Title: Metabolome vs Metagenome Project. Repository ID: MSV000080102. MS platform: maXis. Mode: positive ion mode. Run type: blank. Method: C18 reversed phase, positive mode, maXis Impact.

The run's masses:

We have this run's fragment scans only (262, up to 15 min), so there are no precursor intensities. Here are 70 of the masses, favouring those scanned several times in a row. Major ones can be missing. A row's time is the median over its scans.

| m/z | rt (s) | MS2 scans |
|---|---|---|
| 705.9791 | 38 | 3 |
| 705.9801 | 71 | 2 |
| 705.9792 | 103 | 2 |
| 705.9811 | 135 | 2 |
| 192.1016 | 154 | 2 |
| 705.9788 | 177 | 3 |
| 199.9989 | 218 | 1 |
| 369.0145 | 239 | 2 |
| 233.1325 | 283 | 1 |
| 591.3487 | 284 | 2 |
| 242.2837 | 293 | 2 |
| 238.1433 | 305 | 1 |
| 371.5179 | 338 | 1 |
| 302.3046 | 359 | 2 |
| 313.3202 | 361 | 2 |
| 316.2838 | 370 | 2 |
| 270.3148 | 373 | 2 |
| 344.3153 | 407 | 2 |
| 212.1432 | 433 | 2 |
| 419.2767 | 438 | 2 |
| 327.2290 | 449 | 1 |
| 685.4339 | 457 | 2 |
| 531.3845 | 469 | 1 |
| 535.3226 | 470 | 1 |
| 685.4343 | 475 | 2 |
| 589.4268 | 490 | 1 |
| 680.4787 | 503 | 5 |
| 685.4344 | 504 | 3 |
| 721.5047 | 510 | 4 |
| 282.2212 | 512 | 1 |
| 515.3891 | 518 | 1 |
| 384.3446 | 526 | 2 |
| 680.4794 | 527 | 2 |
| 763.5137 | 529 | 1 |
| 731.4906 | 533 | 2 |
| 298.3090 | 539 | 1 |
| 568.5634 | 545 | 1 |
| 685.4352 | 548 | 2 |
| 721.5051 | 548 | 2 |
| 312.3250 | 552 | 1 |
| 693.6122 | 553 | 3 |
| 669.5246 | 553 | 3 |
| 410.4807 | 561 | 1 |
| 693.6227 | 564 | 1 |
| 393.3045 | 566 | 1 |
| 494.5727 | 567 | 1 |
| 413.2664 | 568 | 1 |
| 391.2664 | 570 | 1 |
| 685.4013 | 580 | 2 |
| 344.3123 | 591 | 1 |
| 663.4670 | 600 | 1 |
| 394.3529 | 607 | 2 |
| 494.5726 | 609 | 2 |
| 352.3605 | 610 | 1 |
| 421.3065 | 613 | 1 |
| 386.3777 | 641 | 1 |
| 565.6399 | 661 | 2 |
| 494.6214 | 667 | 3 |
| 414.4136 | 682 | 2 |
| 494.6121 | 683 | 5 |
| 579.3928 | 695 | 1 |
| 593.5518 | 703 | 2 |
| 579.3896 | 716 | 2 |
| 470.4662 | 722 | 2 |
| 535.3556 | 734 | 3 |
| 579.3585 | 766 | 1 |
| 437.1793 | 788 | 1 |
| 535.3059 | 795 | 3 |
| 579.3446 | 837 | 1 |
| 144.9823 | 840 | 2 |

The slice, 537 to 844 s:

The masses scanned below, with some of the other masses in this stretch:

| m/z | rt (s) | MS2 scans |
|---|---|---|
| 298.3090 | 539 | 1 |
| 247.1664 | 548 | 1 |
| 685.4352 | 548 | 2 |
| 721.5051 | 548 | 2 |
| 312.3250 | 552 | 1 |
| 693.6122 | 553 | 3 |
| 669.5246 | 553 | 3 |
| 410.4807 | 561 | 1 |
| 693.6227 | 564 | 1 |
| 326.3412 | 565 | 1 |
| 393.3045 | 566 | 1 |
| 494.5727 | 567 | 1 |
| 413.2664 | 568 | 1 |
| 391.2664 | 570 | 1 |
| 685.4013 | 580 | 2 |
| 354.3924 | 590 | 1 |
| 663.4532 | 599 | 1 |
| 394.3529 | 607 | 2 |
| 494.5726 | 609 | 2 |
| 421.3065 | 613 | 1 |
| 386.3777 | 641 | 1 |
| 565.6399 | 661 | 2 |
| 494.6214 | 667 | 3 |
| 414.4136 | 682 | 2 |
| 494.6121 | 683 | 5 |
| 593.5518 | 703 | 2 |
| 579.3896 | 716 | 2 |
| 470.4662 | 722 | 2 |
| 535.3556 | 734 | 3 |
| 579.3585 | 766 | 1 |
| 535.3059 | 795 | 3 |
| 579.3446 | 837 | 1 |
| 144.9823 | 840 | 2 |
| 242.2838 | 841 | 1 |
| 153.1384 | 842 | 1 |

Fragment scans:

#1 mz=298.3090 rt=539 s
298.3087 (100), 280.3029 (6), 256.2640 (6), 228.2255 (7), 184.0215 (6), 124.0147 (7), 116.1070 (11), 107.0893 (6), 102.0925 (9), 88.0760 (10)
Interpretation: Ion formula probably C19H40NO+. This scan alone may not settle the call.

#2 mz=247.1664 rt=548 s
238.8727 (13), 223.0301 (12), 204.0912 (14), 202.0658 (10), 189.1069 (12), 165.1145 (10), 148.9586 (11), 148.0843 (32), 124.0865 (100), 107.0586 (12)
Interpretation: Ion formula probably C12H19N6+. Much of the strong signal is not assigned to this ion.

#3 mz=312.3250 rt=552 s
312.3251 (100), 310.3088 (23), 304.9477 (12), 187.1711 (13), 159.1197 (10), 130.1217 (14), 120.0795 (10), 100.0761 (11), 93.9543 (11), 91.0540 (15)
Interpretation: Formula candidates: C20H42NO+, score 0.10. Fragments with one fitting formula: 100.0761 C5H10NO+, 91.0540 C7H7+.

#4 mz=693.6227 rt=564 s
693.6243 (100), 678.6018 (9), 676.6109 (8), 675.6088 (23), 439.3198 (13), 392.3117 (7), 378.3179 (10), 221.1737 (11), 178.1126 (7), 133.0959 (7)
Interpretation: Precursor loses H2O to 675.6088.

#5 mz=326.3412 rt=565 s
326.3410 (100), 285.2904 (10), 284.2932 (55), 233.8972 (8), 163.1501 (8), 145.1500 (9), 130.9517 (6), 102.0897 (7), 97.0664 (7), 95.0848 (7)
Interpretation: Ion formula probably C21H44NO+.

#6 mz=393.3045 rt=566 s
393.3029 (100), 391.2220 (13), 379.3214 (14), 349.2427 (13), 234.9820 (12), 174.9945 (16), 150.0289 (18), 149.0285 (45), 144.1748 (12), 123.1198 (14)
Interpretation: Fragments with one fitting formula: 144.1748 C9H22N+.

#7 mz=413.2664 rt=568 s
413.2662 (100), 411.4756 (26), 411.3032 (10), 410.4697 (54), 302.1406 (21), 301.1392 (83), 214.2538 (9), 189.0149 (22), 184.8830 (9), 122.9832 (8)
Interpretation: [M+Na]+ of C24H38O4; a weak lead is Dioctyl Phthalate, CCCCCCCCOC(=O)c1ccccc1C(=O)OCCCCCCCC or something close to it.

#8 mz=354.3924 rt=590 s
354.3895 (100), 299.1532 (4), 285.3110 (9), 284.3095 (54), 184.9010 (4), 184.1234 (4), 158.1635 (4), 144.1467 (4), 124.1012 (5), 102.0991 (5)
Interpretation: Unknown.

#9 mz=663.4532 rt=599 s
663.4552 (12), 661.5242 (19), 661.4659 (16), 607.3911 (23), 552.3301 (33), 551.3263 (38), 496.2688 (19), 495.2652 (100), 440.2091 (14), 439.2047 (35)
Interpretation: [M+H]+ of C42H63O4P, probably Tris(2,4-di-tert-butylphenyl)phosphate, CC(C)(C)c1ccc(OP(=O)(Oc2ccc(C(C)(C)C)cc2C(C)(C)C)Oc2ccc(C(C)(C)C)cc2C(C)(C)C)c(C(C)(C)C)c1. Likely class: Organic phosphoric acids and derivatives.
Fragment ions:
  439.2047: C26H32O4P+
  495.2652: C30H40O4P+ loss of C12H24
  551.3263: C34H48O4P+ loss of C8H16
  607.3911: C38H56O4P+ loss of C4H8
  663.4552: C42H64O4P+ (precursor)
Structure candidates for C42H63O4P [M+H]+, most likely first:
  Tris(2,4-di-tert-butylphenyl)phosphate, CC(C)(C)c1ccc(OP(=O)(Oc2ccc(C(C)(C)C)cc2C(C)(C)C)Oc2ccc(C(C)(C)C)cc2C(C)(C)C)c(C(C)(C)C)c1, p=0.78
  something else, p=0.22

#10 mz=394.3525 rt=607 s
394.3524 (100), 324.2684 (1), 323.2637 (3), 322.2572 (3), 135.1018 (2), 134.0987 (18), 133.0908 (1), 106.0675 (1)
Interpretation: Ion formula probably C21H48NO5+. This spectrum alone may not be enough to confirm it.

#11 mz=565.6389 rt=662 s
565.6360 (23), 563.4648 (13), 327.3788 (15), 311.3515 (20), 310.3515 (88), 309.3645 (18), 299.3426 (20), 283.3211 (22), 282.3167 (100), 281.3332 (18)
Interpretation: Ion formula probably C38H81N2+.

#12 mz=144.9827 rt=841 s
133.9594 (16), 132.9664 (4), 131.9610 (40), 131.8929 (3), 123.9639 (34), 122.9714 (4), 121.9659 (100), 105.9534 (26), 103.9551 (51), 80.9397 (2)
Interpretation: Reads as inorganic or metal-containing ion.

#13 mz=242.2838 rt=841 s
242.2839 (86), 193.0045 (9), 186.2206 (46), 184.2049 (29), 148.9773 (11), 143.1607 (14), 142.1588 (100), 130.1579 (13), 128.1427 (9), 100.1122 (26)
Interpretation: [M]+ of C16H36N: Tetrabutylammonium, CCCC[N+](CCCC)(CCCC)CCCC, or an isomer much like it. Likely class: Organonitrogen compounds.
Fragment ions:
  100.1122: C6H14N+ loss of C10H22
  128.1427: C8H18N+ loss of C8H18
  130.1579: C8H20N+ loss of C8H16
  142.1588: C9H20N+ loss of C7H16
  184.2049: C12H26N+ loss of C4H10
  186.2206: C12H28N+ loss of C4H8
  242.2839: C16H36N+ (precursor)
Structure candidates for C16H36N [M]+, most likely first:
  Tetrabutylammonium, CCCC[N+](CCCC)(CCCC)CCCC, p=0.47
  something else, p=0.53

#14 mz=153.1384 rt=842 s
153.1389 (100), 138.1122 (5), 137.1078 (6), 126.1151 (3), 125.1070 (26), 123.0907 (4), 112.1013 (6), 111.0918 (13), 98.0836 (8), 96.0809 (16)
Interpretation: Composition C9H17N2+; not identified further. Likely class: Azepanes.
Fragment ions:
  96.0809: C6H10N+ loss of C3H7N
  111.0918: C6H11N2+ loss of C3H6
  123.0907: C7H11N2+ loss of C2H6
  125.1070: C7H13N2+ loss of C2H4
  137.1078: C8H13N2+ loss of CH4

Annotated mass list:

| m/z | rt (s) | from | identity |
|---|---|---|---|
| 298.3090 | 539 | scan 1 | tentatively C19H40NO+ |
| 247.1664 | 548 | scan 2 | tentatively C12H19N6+ (the spectrum may be mixed) |
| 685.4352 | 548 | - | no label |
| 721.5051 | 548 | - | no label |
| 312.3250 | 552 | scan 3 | no label |
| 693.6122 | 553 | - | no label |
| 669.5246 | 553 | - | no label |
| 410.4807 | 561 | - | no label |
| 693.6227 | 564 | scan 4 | no label |
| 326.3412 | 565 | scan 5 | tentatively C21H44NO+ |
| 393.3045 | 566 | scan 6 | no label |
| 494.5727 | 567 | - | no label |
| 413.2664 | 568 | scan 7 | tentatively Dioctyl Phthalate or an isomer, C24H38O4 [M+Na]+, usually a lab contaminant |
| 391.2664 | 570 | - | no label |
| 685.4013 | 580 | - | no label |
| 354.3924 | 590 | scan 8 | no label |
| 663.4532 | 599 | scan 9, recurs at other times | likely Tris(2,4-di-tert-butylphenyl)phosphate, C42H63O4P [M+H]+, usually a lab contaminant (perhaps background, or a peak's tail) |
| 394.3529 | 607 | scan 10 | tentatively C21H48NO5+ |
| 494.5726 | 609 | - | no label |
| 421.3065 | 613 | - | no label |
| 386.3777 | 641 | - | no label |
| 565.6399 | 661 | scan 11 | tentatively C38H81N2+ |
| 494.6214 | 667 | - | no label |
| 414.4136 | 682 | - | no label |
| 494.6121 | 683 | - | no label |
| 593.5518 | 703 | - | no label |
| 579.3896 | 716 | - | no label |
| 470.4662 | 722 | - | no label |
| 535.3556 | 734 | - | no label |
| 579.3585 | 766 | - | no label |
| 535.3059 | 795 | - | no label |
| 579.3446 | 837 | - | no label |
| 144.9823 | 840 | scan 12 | probably an inorganic or metal-containing ion |
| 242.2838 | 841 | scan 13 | Tetrabutylammonium or an isomer, C16H36N [M]+, usually a lab contaminant |
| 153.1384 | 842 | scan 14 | C9H17N2+ |